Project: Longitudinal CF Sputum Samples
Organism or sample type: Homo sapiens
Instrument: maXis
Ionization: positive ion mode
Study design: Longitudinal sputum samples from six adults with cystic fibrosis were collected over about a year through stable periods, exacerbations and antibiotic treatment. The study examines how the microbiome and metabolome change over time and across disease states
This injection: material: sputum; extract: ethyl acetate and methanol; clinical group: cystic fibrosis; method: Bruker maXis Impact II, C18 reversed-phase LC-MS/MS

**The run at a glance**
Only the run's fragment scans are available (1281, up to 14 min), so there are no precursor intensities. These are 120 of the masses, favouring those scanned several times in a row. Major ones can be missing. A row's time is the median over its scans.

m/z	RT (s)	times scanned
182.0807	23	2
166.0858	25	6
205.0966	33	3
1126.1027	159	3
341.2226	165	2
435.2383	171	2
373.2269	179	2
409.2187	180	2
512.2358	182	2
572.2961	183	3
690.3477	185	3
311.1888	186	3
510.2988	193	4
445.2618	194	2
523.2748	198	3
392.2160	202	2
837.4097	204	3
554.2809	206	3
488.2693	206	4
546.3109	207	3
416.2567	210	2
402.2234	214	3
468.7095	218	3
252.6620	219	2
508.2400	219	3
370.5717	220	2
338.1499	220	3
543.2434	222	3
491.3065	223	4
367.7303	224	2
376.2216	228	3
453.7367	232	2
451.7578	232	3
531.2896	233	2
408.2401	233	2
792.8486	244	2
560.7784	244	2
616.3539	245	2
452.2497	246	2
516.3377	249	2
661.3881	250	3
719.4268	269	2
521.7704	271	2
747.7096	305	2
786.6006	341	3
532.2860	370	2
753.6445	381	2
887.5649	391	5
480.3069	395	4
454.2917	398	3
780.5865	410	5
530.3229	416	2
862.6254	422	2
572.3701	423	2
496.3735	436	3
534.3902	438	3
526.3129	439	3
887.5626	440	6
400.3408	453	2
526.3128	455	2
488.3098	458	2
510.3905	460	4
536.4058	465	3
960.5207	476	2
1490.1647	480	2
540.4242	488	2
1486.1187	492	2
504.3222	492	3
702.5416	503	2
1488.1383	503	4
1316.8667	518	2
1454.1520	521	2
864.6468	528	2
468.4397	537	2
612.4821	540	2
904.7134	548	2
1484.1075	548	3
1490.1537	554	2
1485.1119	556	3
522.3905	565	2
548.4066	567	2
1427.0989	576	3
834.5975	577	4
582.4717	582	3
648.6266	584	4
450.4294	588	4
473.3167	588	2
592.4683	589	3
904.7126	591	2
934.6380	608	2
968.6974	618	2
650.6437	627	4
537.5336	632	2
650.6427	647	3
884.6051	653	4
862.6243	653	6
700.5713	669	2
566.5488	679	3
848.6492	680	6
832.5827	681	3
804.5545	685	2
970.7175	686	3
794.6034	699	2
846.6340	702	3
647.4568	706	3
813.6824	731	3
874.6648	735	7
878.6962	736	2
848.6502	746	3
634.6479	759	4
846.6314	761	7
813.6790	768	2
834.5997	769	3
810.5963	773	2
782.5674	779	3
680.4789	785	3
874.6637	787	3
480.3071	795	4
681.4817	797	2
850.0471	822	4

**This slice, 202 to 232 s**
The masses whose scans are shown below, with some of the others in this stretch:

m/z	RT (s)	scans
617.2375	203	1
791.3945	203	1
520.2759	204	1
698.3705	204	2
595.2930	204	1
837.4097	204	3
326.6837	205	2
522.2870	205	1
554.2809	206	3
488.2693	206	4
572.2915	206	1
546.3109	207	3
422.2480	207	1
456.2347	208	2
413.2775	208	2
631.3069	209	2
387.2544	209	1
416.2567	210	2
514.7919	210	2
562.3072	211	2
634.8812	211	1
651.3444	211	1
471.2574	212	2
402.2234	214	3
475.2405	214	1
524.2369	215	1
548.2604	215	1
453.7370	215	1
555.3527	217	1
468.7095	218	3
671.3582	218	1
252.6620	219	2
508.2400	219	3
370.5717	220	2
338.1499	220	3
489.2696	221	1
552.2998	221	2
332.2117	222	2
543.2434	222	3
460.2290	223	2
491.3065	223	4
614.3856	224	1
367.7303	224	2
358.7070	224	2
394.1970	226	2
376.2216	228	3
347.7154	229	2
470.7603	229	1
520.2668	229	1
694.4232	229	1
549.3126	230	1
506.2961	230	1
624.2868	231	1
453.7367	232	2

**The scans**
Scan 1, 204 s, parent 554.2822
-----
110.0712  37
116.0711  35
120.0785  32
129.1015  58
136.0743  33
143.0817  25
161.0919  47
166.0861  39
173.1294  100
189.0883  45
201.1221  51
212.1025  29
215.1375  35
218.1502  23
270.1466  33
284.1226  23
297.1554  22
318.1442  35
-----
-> Likely formula C25H39N5O9 ([M+H]+, ion C25H40N5O9+).
Fragment ions: 110.0712: C5H8N3+; 116.0711: C5H10NO2+; 129.1015: C6H13N2O+; 143.0817: C6H11N2O2+; 161.0919: C6H13N2O3+; 166.0861: C9H12NO2+; 189.0883: C10H11N3O+•; 201.1221: C9H17N2O3+; 212.1025: C9H14N3O3+; 215.1375: C10H19N2O3+; 284.1226: C12H18N3O5+; 297.1554: C13H21N4O4+; 318.1442: C16H20N3O4+

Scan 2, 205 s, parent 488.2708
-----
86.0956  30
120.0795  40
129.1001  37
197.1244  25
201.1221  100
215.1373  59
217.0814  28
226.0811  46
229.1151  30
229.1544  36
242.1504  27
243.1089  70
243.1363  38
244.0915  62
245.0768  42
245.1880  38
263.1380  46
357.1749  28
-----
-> Likely formula C21H37N5O8 ([M+H]+, ion C21H38N5O8+).
Fragment ions: 86.0956: C5H12N+; 120.0795: C8H10N+; 197.1244: C5H17N4O4+; 201.1221: C9H17N2O3+; 217.0814: C8H13N2O5+; 226.0811: C9H12N3O4+; 229.1151: C8H15N5O3+•; 229.1544: C11H21N2O3+; 243.1089: C9H15N4O4+; 243.1363: C16H19O2+; 244.0915: C9H14N3O5+; 245.0768: C9H13N2O6+; 263.1380: C14H19N2O3+; 357.1749: C15H25N4O6+

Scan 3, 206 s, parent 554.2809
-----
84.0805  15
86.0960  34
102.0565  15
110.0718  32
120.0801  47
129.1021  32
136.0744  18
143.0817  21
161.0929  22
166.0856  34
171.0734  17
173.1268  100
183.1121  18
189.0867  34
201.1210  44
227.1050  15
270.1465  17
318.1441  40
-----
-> Likely formula C25H39N5O9 ([M+H]+, ion C25H40N5O9+).
Fragment ions: 84.0805: C5H10N+; 86.0960: C5H12N+; 110.0718: C5H8N3+; 120.0801: C8H10N+; 129.1021: C6H13N2O+; 136.0744: C8H10NO+; 143.0817: C6H11N2O2+; 166.0856: C9H12NO2+; 183.1121: C9H15N2O2+; 189.0867: C7H13N2O4+; 227.1050: C15H15O2+; 318.1441: C16H20N3O4+

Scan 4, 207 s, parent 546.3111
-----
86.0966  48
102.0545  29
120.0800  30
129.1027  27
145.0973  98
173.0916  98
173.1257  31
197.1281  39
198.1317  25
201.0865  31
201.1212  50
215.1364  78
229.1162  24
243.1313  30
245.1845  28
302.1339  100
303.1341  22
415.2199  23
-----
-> Small ions: 173.0916 C7H13N2O3+, 120.0800 C8H10N+, 102.0545 C4H8NO2+, 86.0966 C5H12N+. Possible markers: 120.0800 (phenylalanine immonium), 86.0966 (leucine or isoleucine immonium).

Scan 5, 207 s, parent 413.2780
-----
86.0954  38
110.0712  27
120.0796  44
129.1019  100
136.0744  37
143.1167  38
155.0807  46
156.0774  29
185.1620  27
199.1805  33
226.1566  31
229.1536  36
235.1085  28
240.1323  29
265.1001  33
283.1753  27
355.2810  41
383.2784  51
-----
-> Small ions: 129.1019 C6H13N2O+, 120.0796 C8H10N+, 86.0954 C5H12N+. Possible markers: 120.0796 (phenylalanine immonium), 86.0954 (leucine or isoleucine immonium).

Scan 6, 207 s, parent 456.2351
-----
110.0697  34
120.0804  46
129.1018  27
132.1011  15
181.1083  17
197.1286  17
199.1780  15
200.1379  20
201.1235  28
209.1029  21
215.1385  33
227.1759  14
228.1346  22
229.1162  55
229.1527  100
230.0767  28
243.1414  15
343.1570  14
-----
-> Small ions: 129.1018 C6H13N2O+, 120.0804 C8H10N+. Possible markers: 120.0804 (phenylalanine immonium).

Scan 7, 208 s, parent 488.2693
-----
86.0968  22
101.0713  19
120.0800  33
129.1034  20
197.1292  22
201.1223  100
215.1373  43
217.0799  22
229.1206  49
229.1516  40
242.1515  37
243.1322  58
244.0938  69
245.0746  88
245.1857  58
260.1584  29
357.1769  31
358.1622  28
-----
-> Likely formula C21H37N5O8 ([M+H]+, ion C21H38N5O8+).
Fragment ions: 86.0968: C5H12N+; 101.0713: C4H9N2O+; 120.0800: C8H10N+; 201.1223: C9H17N2O3+; 217.0799: C6H11N5O4+•; 243.1322: C11H19N2O4+; 245.0746: C7H11N5O5+•; 245.1857: C12H25N2O3+; 260.1584: C11H22N3O4+; 357.1769: C15H25N4O6+

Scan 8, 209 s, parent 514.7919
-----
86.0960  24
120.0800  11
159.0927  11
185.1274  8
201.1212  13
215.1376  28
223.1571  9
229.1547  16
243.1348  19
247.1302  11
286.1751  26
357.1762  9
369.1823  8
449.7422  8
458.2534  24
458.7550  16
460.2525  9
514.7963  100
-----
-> Small ions: 120.0800 C8H10N+, 86.0960 C5H12N+. Possible markers: 120.0800 (phenylalanine immonium), 86.0960 (leucine or isoleucine immonium).

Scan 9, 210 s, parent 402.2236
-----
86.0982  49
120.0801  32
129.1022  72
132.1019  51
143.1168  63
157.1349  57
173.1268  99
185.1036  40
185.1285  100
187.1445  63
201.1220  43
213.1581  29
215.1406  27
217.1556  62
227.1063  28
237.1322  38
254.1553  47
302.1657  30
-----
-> Small ions: 132.1019 C6H14NO2+, 129.1022 C6H13N2O+, 120.0801 C8H10N+. Possible markers: 120.0801 (phenylalanine immonium).

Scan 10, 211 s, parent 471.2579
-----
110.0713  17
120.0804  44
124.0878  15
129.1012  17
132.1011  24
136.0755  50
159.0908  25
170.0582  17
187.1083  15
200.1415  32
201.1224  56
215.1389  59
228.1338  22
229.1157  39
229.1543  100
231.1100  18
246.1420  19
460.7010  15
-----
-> Small ions: 159.0908 C10H11N2+, 136.0755 C8H10NO+, 120.0804 C8H10N+. Possible markers: 159.0908 (tryptophan immonium), 136.0755 (tyrosine immonium), 120.0804 (phenylalanine immonium).

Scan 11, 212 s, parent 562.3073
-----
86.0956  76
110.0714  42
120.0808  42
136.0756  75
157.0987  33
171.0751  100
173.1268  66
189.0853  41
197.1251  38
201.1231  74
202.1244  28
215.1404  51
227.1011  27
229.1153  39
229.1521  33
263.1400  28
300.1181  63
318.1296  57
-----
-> Ion formula probably C24H44N5O10+. A better scan would help confirm this.
Fragment ions: 86.0956: C5H12N+; 110.0714: C5H8N3+; 120.0808: C8H10N+; 136.0756: C8H10NO+; 171.0751: C7H11N2O3+; 201.1231: C9H17N2O3+; 215.1404: C13H17N3+•; 227.1011: C10H15N2O4+; 229.1153: C8H15N5O3+•; 263.1400: C17H17N3+•; 300.1181: C12H18N3O6+; 318.1296: C12H20N3O7+

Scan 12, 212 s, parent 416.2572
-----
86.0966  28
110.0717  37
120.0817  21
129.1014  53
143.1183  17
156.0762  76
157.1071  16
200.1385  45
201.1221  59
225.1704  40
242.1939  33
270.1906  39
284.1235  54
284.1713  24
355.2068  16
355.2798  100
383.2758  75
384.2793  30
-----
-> Small ions: 157.1071 C6H13N4O+, 156.0762 C6H10N3O2+, 86.0966 C5H12N+. Possible markers: 86.0966 (leucine or isoleucine immonium).

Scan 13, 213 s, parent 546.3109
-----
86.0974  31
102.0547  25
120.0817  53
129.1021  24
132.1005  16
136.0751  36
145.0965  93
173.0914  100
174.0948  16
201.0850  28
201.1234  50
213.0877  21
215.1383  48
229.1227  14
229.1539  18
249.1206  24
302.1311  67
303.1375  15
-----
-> Ion formula probably C24H44N5O9+.
Fragment ions: 102.0547: C4H8NO2+; 129.1021: C6H13N2O+; 136.0751: C8H10NO+; 145.0965: C6H13N2O2+; 173.0914: C7H13N2O3+; 201.0850: C6H11N5O3+•; 201.1234: C9H17N2O3+; 215.1383: C10H19N2O3+; 229.1227: C15H17O2+; 229.1539: C11H21N2O3+

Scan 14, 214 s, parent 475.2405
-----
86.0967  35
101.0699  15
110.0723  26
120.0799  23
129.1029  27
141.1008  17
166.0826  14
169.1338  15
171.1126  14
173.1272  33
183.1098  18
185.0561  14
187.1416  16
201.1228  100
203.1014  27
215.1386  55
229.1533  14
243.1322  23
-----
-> Small ions: 169.1338 C9H17N2O+, 120.0799 C8H10N+, 101.0699 C4H9N2O+, 86.0967 C5H12N+. Possible markers: 120.0799 (phenylalanine immonium), 86.0967 (leucine or isoleucine immonium).

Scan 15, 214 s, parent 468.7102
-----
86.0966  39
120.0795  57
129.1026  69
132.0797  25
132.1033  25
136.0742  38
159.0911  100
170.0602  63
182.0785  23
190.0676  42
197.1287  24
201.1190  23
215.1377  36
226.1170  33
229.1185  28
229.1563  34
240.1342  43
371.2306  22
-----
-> Small ions: 159.0911 C10H11N2+, 132.0797 C9H10N+, 129.1026 C6H13N2O+, 86.0966 C5H12N+. Possible markers: 159.0911 (tryptophan immonium), 86.0966 (leucine or isoleucine immonium).

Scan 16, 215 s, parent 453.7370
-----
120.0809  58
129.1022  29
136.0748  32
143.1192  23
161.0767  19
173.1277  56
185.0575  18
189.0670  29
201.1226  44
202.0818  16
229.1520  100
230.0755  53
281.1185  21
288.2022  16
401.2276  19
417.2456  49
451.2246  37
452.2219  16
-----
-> Small ions: 129.1022 C6H13N2O+, 120.0809 C8H10N+. Possible markers: 120.0809 (phenylalanine immonium).

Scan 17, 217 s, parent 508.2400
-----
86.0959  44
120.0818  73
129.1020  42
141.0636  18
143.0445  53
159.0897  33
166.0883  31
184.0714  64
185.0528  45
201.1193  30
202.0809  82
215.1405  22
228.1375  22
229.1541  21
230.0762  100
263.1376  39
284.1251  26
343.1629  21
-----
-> Small ions: 143.0445 C5H7N2O3+, 129.1020 C6H13N2O+, 86.0959 C5H12N+.

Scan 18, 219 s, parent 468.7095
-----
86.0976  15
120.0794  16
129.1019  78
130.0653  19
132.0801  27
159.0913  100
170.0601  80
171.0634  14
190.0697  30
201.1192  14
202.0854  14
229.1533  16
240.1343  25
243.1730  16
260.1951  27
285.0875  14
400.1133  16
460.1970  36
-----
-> Small ions: 159.0913 C10H11N2+, 132.0801 C9H10N+, 130.0653 C9H8N+, 129.1019 C6H13N2O+. Possible markers: 159.0913 (tryptophan immonium), 130.0653 (indole methylene).

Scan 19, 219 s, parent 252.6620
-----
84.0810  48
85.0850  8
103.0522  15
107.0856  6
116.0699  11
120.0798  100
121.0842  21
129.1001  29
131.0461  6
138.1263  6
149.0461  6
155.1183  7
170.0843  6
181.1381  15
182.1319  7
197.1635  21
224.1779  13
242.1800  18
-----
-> Unassigned.

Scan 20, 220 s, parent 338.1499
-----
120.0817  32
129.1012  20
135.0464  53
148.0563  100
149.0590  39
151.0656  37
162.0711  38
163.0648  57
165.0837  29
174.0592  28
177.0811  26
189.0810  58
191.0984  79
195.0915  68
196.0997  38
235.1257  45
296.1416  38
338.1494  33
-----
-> Likely formula C16H20FN3O4 ([M+H]+, ion C16H21FN3O4+). Class: Oxazinanes.
Fragment ions: 120.0817: C5H11FNO+; 129.1012: C6H13N2O+; 151.0656: C8H8FN2+; 162.0711: C10H9FN+; 174.0592: C10H7FN2+•; 177.0811: C10H10FN2+; 189.0810: C11H10FN2+; 338.1494: C16H21FN3O4+ (precursor)

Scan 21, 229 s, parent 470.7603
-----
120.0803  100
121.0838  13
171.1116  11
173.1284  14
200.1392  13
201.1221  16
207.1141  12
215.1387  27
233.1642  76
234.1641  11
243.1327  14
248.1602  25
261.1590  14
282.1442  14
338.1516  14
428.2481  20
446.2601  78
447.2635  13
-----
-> Small ions: 120.0803 C8H10N+. Possible markers: 120.0803 (phenylalanine immonium).

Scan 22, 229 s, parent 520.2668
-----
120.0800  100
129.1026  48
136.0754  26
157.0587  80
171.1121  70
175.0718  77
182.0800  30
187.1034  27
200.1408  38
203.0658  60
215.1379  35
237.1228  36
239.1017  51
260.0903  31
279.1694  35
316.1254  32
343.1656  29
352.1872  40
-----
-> Small ions: 136.0754 C8H10NO+, 129.1026 C6H13N2O+, 120.0800 C8H10N+. Possible markers: 136.0754 (tyrosine immonium), 120.0800 (phenylalanine immonium).

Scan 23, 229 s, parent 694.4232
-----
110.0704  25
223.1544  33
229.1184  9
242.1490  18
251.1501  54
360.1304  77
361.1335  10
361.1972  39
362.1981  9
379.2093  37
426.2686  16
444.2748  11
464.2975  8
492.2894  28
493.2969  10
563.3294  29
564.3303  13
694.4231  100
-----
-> Likely formula C32H55N9O8 ([M+H]+, ion C32H56N9O8+).
Fragment ions: 110.0704: C5H8N3+; 242.1490: C11H20N3O3+; 251.1501: C12H19N4O2+; 426.2686: C20H36N5O5+; 493.2969: C20H41N6O8+; 694.4231: C32H56N9O8+ (precursor)

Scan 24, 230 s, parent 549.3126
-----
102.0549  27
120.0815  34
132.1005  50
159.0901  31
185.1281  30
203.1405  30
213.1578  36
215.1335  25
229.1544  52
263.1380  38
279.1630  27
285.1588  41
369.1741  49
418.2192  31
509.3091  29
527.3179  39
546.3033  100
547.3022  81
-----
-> Small ions: 102.0549 C4H8NO2+.

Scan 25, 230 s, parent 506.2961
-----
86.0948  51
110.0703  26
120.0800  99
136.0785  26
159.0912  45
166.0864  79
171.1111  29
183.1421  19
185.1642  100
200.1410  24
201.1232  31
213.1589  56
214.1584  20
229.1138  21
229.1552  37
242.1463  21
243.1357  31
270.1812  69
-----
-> Ion formula probably C25H40N5O6+. The call may need more than this one scan.
Fragment ions: 110.0703: C5H8N3+; 120.0800: C8H10N+; 159.0912: C10H11N2+; 166.0864: C9H12NO2+; 185.1642: C10H21N2O+; 201.1232: C9H17N2O3+; 213.1589: C11H21N2O2+; 214.1584: C15H20N+; 229.1138: C5H17N4O6+; 242.1463: C6H20N5O5+; 243.1357: C14H17N3O+•; 270.1812: C13H24N3O3+

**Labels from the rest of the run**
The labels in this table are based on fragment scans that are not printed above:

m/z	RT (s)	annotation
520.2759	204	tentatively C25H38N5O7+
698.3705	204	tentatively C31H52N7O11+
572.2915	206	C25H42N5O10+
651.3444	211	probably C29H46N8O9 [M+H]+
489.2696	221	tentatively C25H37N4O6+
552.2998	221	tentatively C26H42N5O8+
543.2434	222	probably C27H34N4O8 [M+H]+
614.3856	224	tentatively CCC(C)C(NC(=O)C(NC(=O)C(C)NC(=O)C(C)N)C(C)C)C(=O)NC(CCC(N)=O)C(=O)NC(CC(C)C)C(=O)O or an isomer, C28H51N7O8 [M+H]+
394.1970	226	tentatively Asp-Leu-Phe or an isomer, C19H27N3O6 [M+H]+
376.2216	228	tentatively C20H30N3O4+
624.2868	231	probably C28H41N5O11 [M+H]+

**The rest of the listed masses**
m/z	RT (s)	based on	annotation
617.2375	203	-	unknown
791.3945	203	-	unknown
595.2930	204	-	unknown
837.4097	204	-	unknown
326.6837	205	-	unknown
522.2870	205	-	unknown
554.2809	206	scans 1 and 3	probably C25H39N5O9 [M+H]+
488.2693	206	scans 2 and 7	probably C21H37N5O8 [M+H]+
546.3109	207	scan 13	tentatively C24H44N5O9+
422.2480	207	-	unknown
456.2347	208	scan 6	unknown
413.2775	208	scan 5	unknown
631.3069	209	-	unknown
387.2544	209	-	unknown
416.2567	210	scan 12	unknown
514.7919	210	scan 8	unknown
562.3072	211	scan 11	tentatively C24H44N5O10+
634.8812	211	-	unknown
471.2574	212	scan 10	unknown
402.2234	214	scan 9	unknown
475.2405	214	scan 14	unknown
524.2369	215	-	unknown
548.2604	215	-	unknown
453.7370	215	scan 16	unknown
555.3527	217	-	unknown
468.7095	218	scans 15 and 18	unknown
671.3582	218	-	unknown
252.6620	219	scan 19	unknown
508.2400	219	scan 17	unknown
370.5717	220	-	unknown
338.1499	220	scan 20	probably C16H20FN3O4 [M+H]+
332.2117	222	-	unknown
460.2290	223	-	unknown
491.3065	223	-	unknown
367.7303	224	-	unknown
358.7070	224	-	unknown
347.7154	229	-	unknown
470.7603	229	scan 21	unknown
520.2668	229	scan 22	unknown
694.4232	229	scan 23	probably C32H55N9O8 [M+H]+
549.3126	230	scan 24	unknown
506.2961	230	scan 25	tentatively C25H40N5O6+
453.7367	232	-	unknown